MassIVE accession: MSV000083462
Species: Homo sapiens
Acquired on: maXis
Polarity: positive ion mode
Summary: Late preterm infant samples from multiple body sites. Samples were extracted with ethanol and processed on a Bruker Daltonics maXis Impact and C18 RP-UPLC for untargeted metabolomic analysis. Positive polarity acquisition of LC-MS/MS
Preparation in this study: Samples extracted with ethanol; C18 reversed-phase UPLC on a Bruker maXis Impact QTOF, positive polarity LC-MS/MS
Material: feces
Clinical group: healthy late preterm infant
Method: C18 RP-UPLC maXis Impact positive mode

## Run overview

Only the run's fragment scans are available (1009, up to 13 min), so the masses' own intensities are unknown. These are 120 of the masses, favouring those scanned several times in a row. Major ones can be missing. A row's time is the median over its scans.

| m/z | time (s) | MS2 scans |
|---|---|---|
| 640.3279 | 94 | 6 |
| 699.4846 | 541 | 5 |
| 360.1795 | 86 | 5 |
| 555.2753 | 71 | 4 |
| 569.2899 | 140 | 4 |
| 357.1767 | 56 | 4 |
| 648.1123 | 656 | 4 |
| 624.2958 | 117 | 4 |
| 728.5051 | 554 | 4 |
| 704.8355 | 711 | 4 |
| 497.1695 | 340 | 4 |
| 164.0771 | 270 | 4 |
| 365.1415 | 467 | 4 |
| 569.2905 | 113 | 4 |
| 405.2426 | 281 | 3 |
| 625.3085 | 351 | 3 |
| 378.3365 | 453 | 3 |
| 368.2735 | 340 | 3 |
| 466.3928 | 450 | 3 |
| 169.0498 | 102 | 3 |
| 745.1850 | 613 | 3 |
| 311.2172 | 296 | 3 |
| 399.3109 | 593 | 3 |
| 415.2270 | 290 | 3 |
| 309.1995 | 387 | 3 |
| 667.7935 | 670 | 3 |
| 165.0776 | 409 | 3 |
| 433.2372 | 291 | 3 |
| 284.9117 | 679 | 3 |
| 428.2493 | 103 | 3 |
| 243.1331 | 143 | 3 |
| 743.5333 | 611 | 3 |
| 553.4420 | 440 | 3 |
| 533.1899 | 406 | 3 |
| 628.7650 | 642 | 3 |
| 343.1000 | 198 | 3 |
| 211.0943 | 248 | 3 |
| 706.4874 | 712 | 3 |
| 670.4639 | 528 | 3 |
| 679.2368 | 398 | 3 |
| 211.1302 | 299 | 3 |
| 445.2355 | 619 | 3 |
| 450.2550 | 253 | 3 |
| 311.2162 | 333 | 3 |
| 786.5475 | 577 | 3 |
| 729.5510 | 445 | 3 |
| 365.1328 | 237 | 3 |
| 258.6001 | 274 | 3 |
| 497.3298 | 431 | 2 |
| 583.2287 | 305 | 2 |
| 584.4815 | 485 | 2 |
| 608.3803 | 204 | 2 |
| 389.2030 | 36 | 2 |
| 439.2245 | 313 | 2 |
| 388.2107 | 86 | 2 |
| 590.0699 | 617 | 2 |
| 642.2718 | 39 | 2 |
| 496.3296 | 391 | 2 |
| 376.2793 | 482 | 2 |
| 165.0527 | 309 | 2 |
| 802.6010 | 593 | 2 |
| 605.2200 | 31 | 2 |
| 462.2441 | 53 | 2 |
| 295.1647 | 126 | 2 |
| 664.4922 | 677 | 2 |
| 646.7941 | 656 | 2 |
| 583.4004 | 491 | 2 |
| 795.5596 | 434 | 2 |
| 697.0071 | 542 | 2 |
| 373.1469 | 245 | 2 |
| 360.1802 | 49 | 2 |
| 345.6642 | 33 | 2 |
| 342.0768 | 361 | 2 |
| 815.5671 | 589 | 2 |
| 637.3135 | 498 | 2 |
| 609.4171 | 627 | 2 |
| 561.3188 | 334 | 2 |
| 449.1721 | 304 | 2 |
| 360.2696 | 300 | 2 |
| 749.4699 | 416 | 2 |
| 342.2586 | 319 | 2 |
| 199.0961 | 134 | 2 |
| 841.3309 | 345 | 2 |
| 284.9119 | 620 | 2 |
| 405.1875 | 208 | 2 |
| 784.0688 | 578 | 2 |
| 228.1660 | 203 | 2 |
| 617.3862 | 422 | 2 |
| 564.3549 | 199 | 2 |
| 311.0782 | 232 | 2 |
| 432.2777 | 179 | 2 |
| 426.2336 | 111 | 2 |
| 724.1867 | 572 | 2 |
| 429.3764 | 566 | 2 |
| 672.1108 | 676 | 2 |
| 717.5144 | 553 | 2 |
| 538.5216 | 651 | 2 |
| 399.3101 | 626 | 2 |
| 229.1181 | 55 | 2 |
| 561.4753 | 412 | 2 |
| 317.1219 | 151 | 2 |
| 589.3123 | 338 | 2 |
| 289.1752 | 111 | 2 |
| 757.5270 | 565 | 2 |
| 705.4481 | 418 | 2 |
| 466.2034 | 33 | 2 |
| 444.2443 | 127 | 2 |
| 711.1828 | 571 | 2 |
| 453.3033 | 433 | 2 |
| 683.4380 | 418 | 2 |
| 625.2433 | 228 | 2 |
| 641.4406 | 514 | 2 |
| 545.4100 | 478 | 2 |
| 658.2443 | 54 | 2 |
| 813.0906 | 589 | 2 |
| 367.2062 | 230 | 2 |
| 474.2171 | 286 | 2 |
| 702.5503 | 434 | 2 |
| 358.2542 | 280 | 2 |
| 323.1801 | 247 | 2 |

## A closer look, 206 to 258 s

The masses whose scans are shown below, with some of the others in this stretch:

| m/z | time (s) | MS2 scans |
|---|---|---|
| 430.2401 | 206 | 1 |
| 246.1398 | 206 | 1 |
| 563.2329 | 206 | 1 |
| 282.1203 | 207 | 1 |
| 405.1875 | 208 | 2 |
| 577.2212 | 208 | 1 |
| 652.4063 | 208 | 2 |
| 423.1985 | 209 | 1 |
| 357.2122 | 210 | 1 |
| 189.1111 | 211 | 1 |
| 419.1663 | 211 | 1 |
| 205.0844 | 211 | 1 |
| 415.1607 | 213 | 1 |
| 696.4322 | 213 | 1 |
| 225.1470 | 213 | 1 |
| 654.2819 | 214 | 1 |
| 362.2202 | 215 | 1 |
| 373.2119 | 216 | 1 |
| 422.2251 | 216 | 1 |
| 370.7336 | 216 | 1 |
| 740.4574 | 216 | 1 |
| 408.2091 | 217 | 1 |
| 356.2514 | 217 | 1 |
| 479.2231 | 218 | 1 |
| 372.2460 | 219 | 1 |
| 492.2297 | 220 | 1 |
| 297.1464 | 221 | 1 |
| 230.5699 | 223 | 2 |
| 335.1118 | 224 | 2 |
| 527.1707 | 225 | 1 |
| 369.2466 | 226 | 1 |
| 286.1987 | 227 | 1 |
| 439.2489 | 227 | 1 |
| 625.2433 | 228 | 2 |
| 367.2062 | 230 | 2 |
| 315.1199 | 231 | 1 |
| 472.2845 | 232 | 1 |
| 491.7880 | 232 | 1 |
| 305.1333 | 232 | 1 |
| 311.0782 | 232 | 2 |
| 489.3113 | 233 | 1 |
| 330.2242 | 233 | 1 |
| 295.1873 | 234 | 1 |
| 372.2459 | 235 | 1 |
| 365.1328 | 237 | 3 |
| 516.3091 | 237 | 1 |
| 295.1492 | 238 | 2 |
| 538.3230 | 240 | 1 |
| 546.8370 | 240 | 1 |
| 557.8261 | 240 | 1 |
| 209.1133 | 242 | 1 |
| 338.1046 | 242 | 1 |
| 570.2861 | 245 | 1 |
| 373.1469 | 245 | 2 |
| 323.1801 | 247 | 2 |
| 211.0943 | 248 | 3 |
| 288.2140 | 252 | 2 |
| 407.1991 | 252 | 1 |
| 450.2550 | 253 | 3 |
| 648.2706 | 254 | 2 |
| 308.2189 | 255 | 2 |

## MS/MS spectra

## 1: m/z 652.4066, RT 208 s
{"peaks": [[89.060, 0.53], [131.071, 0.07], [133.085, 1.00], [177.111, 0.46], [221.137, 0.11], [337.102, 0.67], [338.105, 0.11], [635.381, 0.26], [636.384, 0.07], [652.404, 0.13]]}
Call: [M+NH4]+ of C28H58O15; a weak lead is HO-PEG14-OH, OCCOCCOCCOCCOCCOCCOCCOCCOCCOCCOCCOCCOCCOCCO or something close to it. This scan alone may not settle the call.
Structure candidates for C28H58O15 [M+NH4]+, most likely first:
- HO-PEG14-OH, OCCOCCOCCOCCOCCOCCOCCOCCOCCOCCOCCOCCOCCOCCO: 38%
- not listed: 62%
Assigned peaks:
- 89.060 C4H9O2+
- 131.071 C6H11O3+
- 133.085 C6H13O3+
- 177.111 C8H17O4+
- 221.137 C10H21O5+
- 635.381 C28H59O15+ (NH3 lost)

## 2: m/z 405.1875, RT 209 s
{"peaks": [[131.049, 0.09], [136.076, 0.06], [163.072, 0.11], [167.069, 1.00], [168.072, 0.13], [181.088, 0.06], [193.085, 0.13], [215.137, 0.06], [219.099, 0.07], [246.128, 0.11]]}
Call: C22H29O7+; most likely C22H28O7 as [M+H]+. No structure assigned.
Structure candidates, most likely first:
- 5,5'-Dimethoxysecoisolariciresinol, COc1cc(CC(CO)C(CO)Cc2cc(OC)c(O)c(OC)c2)cc(OC)c1O as [M+H-H2O]+: 14%
- COc1cc(CCC(=O)CC(O)CCc2cc(OC)c(O)c(OC)c2)ccc1O as [M+H]+: 7%
- COc1cc(CCC2CC(O)CC(c3cc(OC)c(O)c(OC)c3)O2)ccc1O as [M+H]+: 5%
- not listed: 74%
Assigned peaks:
- 131.049 C9H7O+
- 167.069 C9H11O3+
- 181.088 C10H13O3+
- 193.085 C11H13O3+

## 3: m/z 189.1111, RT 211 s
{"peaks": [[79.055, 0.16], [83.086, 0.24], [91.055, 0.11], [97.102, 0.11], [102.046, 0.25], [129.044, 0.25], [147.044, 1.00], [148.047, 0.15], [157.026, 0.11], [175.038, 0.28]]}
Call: Ion formula C9H17O4+; adduct and structure open. Some main peaks are unassigned, so the spectrum may be mixed.

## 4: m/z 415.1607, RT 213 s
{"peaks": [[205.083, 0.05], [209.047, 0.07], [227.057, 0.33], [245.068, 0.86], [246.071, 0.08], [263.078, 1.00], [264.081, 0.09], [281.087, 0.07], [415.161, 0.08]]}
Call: Ion formula probably C19H27O10+. May be an in-source fragment.
Assigned peaks:
- 209.047 C10H9O5+
- 227.057 C10H11O6+ (C9H16O4 lost)
- 245.068 C10H13O7+ (C9H14O3 lost)
- 263.078 C10H15O8+ (C9H12O2 lost)
- 281.087 C10H17O9+ (C9H10O lost)
- 415.161 C19H27O10+ precursor

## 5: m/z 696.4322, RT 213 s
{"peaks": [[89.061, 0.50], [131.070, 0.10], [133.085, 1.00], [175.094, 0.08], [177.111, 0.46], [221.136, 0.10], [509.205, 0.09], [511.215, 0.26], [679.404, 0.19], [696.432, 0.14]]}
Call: Likely HO-PEG15-OH, OCCOCCOCCOCCOCCOCCOCCOCCOCCOCCOCCOCCOCCOCCOCCO (C30H62O16, [M+NH4]+). This scan alone may not settle the call.
Structure candidates for C30H62O16 [M+NH4]+, most likely first:
- HO-PEG15-OH, OCCOCCOCCOCCOCCOCCOCCOCCOCCOCCOCCOCCOCCOCCOCCO: 77%
- not listed: 23%
Assigned peaks:
- 89.061 C4H9O2+
- 131.070 C6H11O3+
- 133.085 C6H13O3+

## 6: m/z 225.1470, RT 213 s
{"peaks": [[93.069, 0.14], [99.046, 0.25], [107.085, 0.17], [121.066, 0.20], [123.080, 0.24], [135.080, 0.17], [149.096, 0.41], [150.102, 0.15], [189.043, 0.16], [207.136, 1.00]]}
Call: C13H21O3+; most likely C13H20O3 as [M+H]+. No structure assigned.
Assigned peaks:
- 93.069 C7H9+ (C6H12O3 lost)
- 99.046 C5H7O2+ (C8H14O lost)
- 107.085 C8H11+ (C5H10O3 lost)
- 121.066 C8H9O+ (C5H12O2 lost)
- 123.080 C8H11O+ (C5H10O2 lost)
- 135.080 C9H11O+ (C4H10O2 lost)
- 149.096 C10H13O+ (C3H8O2 lost)

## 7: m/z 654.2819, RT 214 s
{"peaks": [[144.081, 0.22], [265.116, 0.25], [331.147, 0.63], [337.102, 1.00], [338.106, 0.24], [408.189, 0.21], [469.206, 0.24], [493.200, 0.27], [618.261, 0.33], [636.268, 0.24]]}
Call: Formula candidates: C31H44NO14+, score 0.31; C37H40N3O8+, score 0.15. Neutral losses: H2O to 636.268, 2 H2O to 618.261.

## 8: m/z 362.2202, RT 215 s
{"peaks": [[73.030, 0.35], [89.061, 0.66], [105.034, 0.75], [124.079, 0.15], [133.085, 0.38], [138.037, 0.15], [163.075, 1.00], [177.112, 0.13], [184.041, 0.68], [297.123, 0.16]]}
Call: By mass alone: 89.061 C4H9O2+, 73.030 C3H5O2+. Commonly read as 89.061 (polyethylene glycol unit), though other structures fit.

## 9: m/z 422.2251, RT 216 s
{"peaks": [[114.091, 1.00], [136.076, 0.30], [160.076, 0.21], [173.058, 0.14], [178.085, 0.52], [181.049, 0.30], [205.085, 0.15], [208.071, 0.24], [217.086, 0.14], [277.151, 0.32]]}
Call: Ion formula probably C21H32N3O6+. This scan alone may not settle the call.
Assigned peaks:
- 114.091 C6H12NO+
- 136.076 C8H10NO+
- 160.076 C10H10NO+
- 173.058 C6H9N2O4+
- 178.085 C10H12NO2+
- 208.071 C9H10N3O3+
- 217.086 C13H13O3+

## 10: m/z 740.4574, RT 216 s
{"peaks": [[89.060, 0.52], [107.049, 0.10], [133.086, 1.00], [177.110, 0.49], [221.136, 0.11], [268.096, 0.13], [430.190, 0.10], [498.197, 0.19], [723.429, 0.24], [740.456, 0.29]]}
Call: Tentatively HO-PEG16-OH, OCCOCCOCCOCCOCCOCCOCCOCCOCCOCCOCCOCCOCCOCCOCCOCCO (C32H66O17, [M+NH4]+). This scan alone may not settle the call.
Structure candidates for C32H66O17 [M+NH4]+, most likely first:
- HO-PEG16-OH, OCCOCCOCCOCCOCCOCCOCCOCCOCCOCCOCCOCCOCCOCCOCCOCCO: 55%
- not listed: 45%
Assigned peaks:
- 89.060 C4H9O2+
- 107.049 C7H7O+
- 133.086 C6H13O3+
- 221.136 C17H17+
- 268.096 C16H14NO3+

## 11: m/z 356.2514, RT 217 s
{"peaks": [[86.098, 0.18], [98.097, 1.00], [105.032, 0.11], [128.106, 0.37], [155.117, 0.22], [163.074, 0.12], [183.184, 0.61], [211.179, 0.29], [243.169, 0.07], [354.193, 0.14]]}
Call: Ion formula probably C18H34N3O4+.
Assigned peaks:
- 86.098 C5H12N+
- 98.097 C6H12N+
- 128.106 C7H14NO+
- 155.117 C8H15N2O+
- 183.184 C11H23N2+ (C7H11NO4 lost)
- 211.179 C12H23N2O+ (C6H11NO3 lost)
- 243.169 C12H23N2O3+ (C6H11NO lost)

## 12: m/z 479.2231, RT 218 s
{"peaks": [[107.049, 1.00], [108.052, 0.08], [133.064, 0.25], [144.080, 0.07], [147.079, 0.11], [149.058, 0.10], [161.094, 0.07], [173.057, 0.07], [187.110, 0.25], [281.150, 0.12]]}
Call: [M+H]+ of C25H34O9; a weak lead is OCC1OC(OC(CCc2ccc(O)cc2)CC(O)CCc2ccc(O)cc2)C(O)C(O)C1O or something close to it.
Structure candidates for C25H34O9 [M+H]+, most likely first:
- OCC1OC(OC(CCc2ccc(O)cc2)CC(O)CCc2ccc(O)cc2)C(O)C(O)C1O: 24%
- not listed: 76%
Assigned peaks:
- 107.049 C7H7O+
- 133.064 C9H9O+
- 147.079 C10H11O+

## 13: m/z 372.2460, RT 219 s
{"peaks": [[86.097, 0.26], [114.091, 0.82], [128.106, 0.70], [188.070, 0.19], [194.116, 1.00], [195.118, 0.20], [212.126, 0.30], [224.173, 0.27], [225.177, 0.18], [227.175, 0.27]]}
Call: C18H34N3O5+; most likely C18H33N3O5 as [M+H]+. No structure assigned. This scan alone may not settle the call.
Assigned peaks:
- 86.097 C5H12N+
- 114.091 C6H12NO+
- 128.106 C7H14NO+
- 188.070 C11H10NO2+
- 212.126 C6H18N3O5+ (C12H16 lost)
- 227.175 C12H23N2O2+ (C6H11NO3 lost)

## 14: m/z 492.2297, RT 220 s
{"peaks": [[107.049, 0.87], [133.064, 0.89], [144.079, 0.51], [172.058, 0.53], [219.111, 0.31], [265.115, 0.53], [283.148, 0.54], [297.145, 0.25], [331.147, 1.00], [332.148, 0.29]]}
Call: Ion formula probably C24H34N3O8+. This scan alone may not settle the call.
Assigned peaks:
- 107.049 C7H7O+
- 297.145 C14H21N2O5+ (C10H13NO3 lost)
- 331.147 C21H19N2O2+

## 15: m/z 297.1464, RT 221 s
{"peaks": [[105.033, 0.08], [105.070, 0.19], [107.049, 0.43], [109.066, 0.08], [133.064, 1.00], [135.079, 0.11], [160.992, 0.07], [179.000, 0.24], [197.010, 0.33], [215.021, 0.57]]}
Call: C19H21O3+; most likely C19H20O3 as [M+H]+. No structure assigned. This scan alone may not settle the call.
Structure candidates for C19H20O3 [M+H]+, most likely first:
- acerogenin C, O=C1CCCCc2ccc(O)c(c2)Oc2ccc(cc2)CC1: 7%
- Acerogenin L, O=C1CCCCc2ccc(cc2)Oc2cc(ccc2O)CC1: 6%
- not listed: 87%
Assigned peaks:
- 105.033 C7H5O+ (C12H16O2 lost)
- 105.070 C8H9+ (C11H12O3 lost)
- 107.049 C7H7O+ (C12H14O2 lost)
- 109.066 C7H9O+ (C12H12O2 lost)
- 133.064 C9H9O+ (C10H12O2 lost)

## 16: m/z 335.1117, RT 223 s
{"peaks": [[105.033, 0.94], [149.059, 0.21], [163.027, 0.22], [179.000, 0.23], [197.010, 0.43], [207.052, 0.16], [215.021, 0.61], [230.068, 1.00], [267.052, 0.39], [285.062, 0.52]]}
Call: Reads as metal adduct ion.

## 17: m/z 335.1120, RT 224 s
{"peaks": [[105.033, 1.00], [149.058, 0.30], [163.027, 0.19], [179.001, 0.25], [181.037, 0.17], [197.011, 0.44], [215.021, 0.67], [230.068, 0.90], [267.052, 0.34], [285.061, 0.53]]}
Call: Reads as metal adduct ion.

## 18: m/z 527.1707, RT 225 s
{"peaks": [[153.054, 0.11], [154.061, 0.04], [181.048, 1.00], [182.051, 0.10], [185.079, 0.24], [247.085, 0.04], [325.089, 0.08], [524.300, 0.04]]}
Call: C24H31O13+; most likely C24H30O13 as [M+H]+. No structure assigned. This scan alone may not settle the call.
Assigned peaks:
- 153.054 C8H9O3+
- 181.048 C9H9O4+
- 185.079 C9H13O4+
- 247.085 C10H15O7+
- 325.089 C15H17O8+

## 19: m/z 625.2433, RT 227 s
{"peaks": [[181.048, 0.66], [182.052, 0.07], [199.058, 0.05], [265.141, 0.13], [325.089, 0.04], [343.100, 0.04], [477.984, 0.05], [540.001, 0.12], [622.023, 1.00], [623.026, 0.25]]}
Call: Ion formula probably C30H41O14+. This scan alone may not settle the call. Some main peaks are unassigned, so the spectrum may be mixed.

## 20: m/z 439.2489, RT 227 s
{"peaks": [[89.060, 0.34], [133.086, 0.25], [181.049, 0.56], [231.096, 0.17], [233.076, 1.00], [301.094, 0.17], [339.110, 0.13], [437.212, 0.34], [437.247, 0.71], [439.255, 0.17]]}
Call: By mass alone: 89.060 C4H9O2+. Commonly read as 89.060 (polyethylene glycol unit), though other structures fit.

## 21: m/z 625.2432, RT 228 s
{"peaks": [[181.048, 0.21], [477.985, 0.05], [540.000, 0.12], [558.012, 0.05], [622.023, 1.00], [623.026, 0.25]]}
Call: Ion formula probably C30H41O14+. Some main peaks are unassigned, so the spectrum may be mixed.

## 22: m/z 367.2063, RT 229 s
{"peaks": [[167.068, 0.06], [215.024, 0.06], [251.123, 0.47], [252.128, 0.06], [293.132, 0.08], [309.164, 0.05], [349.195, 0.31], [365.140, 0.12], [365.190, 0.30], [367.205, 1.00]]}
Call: Formula candidates: C15H31N2O8+, score 0.36. Neutral losses: H2O to 349.195.

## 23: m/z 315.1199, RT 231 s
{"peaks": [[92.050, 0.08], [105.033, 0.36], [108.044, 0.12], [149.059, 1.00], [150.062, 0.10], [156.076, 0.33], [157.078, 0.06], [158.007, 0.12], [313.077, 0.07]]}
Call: Likely Diethylene glycol dibenzoate, O=C(OCCOCCOC(=O)c1ccccc1)c1ccccc1 (C18H18O5, [M+H]+). Class: Benzene and substituted derivatives.
Structure candidates for C18H18O5 [M+H]+, most likely first:
- Diethylene glycol dibenzoate, O=C(OCCOCCOC(=O)c1ccccc1)c1ccccc1: 87%
- not listed: 13%
Assigned peaks:
- 105.033 C7H5O+ benzoyl
- 149.059 C9H9O2+ (C9H10O3 lost)

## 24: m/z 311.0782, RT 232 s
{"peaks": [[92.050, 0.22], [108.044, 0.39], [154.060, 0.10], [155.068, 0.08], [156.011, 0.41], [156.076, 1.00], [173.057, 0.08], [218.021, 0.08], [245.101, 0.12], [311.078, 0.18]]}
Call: [M+H]+ of C12H14N4O4S; a weak lead is Sulfadimethoxine, COc1cc(NS(=O)(=O)c2ccc(N)cc2)nc(OC)n1 or something close to it. This scan alone may not settle the call.
Structure candidates for C12H14N4O4S [M+H]+, most likely first:
- Sulfadimethoxine, COc1cc(NS(=O)(=O)c2ccc(N)cc2)nc(OC)n1: 24%
- Sulfadoxine, COc1ncnc(NS(=O)(=O)c2ccc(N)cc2)c1OC: 7%
- sulphamoprine, COc1cc(OC)nc(NS(=O)(=O)c2ccc(N)cc2)n1: 3%
- not listed: 66%
Assigned peaks:
- 92.050 C6H6N+
- 108.044 C6H6NO+
- 154.060 C6H8N3O2+ (C6H7NO2S lost)
- 156.076 C6H10N3O2+ (C6H5NO2S lost)
- 173.057 C6H9N2O4+ (C6H6N2S lost)
- 245.101 C12H13N4O2+ (H2O2S lost)
- 311.078 C12H15N4O4S+ precursor

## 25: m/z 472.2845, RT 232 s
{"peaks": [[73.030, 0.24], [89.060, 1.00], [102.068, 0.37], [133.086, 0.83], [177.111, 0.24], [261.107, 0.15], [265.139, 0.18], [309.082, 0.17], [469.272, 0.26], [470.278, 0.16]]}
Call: By mass alone: 89.060 C4H9O2+, 73.030 C3H5O2+. Commonly read as 89.060 (polyethylene glycol unit), though other structures fit.

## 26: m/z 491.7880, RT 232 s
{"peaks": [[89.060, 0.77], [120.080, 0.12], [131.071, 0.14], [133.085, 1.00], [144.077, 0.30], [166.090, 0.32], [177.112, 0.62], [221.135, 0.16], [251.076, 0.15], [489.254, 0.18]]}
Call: By mass alone: 89.060 C4H9O2+. Commonly read as 89.060 (polyethylene glycol unit), though other structures fit.

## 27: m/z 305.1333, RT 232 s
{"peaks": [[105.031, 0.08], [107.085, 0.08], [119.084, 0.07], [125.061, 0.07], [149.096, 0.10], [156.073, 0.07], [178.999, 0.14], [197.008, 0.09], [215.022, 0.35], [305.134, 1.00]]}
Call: Ion formula probably C15H22NaO5+. This scan alone may not settle the call.

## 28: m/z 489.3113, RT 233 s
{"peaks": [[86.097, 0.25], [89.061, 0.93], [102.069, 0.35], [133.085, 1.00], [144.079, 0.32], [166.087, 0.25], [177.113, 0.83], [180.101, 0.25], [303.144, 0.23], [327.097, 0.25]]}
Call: By mass alone: 89.061 C4H9O2+, 86.097 C5H12N+. Commonly read as 89.061 (polyethylene glycol unit), 86.097 (leucine or isoleucine immonium), though other structures fit.

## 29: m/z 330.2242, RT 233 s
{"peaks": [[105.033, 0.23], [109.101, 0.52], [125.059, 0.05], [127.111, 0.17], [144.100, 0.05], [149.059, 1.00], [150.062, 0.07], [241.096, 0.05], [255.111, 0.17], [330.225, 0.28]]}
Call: Ion formula probably C17H32NO5+. This scan alone may not settle the call.
Assigned peaks:
- 105.033 C7H5O+
- 109.101 C8H13+
- 125.059 C7H9O2+
- 127.111 C8H15O+
- 149.059 C9H9O2+
- 330.225 C17H32NO5+ precursor

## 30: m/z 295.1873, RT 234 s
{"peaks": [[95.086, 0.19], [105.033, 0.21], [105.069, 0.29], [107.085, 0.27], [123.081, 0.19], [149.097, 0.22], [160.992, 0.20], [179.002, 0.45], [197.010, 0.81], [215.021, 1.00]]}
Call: Ion formula probably C17H27O4+.

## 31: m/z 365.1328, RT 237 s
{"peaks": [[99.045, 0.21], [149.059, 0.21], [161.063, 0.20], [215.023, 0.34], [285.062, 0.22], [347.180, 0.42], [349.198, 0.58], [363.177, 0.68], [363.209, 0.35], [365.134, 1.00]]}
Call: Ion formula probably C20H22NaO5+. This scan alone may not settle the call.

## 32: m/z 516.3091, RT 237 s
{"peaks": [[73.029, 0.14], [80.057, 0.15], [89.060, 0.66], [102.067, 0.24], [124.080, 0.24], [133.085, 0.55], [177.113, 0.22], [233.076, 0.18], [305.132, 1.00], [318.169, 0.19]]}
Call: By mass alone: 89.060 C4H9O2+, 73.029 C3H5O2+. Commonly read as 89.060 (polyethylene glycol unit), though other structures fit.

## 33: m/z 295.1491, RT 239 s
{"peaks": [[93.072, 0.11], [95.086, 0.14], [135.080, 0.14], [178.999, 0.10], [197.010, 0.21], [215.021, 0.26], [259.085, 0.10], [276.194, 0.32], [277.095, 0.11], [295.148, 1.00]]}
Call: By mass alone: 93.072 C7H9+.

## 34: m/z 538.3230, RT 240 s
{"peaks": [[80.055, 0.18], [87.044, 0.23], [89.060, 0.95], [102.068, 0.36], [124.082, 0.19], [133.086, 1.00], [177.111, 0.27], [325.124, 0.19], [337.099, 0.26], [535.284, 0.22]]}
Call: Ion formula probably C25H48NO11+.
Assigned peaks:
- 87.044 C4H7O2+
- 89.060 C4H9O2+
- 133.086 C6H13O3+
- 177.111 C8H17O4+

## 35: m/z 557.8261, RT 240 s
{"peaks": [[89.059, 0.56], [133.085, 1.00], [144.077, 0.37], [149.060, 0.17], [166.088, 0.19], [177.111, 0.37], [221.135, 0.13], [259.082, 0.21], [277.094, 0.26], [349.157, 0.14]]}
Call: By mass alone: 89.059 C4H9O2+. Commonly read as 89.059 (polyethylene glycol unit), though other structures fit.

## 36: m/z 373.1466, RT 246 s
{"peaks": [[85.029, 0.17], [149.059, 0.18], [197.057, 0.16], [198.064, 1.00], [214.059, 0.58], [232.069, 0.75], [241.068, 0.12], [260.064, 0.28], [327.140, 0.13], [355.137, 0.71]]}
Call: Ion formula probably C18H21N4O5+. This scan alone may not settle the call.
Assigned peaks:
- 85.029 C4H5O2+
- 197.057 C8H9N2O4+ (C10H12N2O lost)

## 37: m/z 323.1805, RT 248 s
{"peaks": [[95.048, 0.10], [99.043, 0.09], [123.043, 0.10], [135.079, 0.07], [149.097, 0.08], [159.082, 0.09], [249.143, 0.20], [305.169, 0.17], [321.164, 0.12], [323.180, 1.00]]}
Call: Formula candidates: C13H27N2O7+, score 0.60. Top candidate: [M+H]+ of C13H26N2O7. Under C13H27N2O7+: fragment formulas: 305.169 C13H25N2O6+, 249.143 C10H21N2O5+, 159.082 C11H11O+, 149.097 C10H13O+, 135.079 C9H11O+, 123.043 C7H7O2+, 99.043 C5H7O2+, 95.048 C6H7O+. Neutral losses: H2O to 305.169.

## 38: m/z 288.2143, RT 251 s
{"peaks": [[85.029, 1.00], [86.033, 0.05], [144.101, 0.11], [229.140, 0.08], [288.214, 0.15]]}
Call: Ion formula probably C15H30NO4+. This scan alone may not settle the call.
Assigned peaks:
- 85.029 C4H5O2+
- 144.101 C7H14NO2+ (C8H16O2 lost)

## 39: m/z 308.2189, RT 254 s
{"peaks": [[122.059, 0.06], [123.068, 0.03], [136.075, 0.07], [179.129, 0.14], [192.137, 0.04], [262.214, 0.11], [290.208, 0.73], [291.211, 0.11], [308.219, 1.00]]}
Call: Neutral losses: H2O to 290.208, CH2O2 to 262.214.

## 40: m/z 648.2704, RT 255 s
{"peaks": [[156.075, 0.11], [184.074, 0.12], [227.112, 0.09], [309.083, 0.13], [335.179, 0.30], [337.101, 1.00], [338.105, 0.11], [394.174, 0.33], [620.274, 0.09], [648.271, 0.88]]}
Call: Formula candidates: C38H38N3O7+, score 0.09.

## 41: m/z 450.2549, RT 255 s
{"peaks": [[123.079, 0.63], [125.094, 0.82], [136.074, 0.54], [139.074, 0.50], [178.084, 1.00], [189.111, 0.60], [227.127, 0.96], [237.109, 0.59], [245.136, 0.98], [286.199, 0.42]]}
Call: C23H36N3O6+; most likely C23H35N3O6 as [M+H]+. No structure assigned. This scan alone may not settle the call.
Assigned peaks:
- 178.084 C5H12N3O4+
- 237.109 C8H17N2O6+
- 245.136 C19H17+
- 286.199 C15H28NO4+ (C8H8N2O2 lost)

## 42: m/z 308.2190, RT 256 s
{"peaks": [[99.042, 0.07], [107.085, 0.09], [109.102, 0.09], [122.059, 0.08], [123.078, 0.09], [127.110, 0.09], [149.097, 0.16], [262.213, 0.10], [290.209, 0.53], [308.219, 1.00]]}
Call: C18H30NO3+; most likely C18H29NO3 as [M+H]+. No structure assigned. This scan alone may not settle the call.
Assigned peaks:
- 107.085 C8H11+
- 109.102 C8H13+ (C10H17NO3 lost)
- 122.059 C7H8NO+ (C11H22O2 lost)
- 127.110 C8H15O+ (C10H15NO2 lost)
- 149.097 C10H13O+ (C8H17NO2 lost)
- 290.209 C18H28NO2+ (H2O lost)

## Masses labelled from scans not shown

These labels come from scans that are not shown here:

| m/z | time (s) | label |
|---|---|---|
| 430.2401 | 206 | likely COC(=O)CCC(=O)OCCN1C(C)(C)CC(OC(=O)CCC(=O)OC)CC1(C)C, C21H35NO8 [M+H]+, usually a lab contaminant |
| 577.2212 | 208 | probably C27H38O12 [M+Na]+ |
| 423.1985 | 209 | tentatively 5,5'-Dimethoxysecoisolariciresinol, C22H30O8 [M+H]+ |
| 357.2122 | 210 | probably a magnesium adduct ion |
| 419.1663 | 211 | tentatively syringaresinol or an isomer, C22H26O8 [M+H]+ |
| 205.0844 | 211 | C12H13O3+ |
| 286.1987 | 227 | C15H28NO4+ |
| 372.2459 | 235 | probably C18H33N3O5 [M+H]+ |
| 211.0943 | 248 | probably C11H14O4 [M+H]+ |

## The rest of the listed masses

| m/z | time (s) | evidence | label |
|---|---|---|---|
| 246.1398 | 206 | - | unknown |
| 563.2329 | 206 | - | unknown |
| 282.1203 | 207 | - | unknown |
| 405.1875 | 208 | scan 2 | probably C22H28O7 [M+H]+ |
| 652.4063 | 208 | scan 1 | tentatively HO-PEG14-OH or an isomer, C28H58O15 [M+NH4]+, usually a lab contaminant |
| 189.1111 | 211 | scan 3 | probably C9H17O4+ (the spectrum may be mixed) |
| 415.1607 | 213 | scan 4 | tentatively C19H27O10+ |
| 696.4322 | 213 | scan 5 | likely HO-PEG15-OH, C30H62O16 [M+NH4]+, usually a lab contaminant |
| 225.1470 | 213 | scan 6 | probably C13H20O3 [M+H]+ |
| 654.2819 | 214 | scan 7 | unknown |
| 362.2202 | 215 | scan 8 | unknown |
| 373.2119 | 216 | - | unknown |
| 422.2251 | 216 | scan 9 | tentatively C21H32N3O6+ |
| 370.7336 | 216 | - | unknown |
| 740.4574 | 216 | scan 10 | tentatively HO-PEG16-OH, C32H66O17 [M+NH4]+, usually a lab contaminant |
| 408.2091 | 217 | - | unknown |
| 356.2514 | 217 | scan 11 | tentatively C18H34N3O4+ |
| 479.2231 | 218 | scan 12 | tentatively OCC1OC(OC(CCc2ccc(O)cc2)CC(O)CCc2ccc(O)cc2)C(O)C(O)C1O or an isomer, C25H34O9 [M+H]+ |
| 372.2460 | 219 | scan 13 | probably C18H33N3O5 [M+H]+ |
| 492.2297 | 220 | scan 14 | tentatively C24H34N3O8+ |
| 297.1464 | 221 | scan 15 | probably C19H20O3 [M+H]+ |
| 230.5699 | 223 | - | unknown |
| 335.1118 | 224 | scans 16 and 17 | probably a metal adduct ion |
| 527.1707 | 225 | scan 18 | probably C24H30O13 [M+H]+ |
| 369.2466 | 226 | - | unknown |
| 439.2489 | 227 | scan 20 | unknown |
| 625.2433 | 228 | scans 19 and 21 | tentatively C30H41O14+ (the spectrum may be mixed) |
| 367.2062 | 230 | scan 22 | unknown |
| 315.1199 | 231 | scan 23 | likely Diethylene glycol dibenzoate, C18H18O5 [M+H]+, usually a lab contaminant |
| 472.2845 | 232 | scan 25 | unknown |
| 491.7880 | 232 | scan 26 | unknown |
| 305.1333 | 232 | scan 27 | tentatively C15H22NaO5+ |
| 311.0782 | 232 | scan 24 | tentatively Sulfadimethoxine or an isomer, C12H14N4O4S [M+H]+, often an added standard |
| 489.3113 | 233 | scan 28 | unknown |
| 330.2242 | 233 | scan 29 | tentatively C17H32NO5+ |
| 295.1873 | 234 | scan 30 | tentatively C17H27O4+ |
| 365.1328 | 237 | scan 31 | tentatively C20H22NaO5+ |
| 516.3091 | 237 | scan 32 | unknown |
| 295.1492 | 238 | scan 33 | unknown |
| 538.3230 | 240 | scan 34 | tentatively C25H48NO11+ |
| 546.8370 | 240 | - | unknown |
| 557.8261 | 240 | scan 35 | unknown |
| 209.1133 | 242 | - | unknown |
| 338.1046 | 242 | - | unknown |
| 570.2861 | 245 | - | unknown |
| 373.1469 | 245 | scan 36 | tentatively C18H21N4O5+ |
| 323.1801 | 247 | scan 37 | unknown |
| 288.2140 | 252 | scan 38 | tentatively C15H30NO4+ |
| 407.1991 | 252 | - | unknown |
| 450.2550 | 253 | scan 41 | probably C23H35N3O6 [M+H]+ |
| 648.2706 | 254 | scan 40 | unknown |
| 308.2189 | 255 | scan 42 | probably C18H29NO3 [M+H]+ |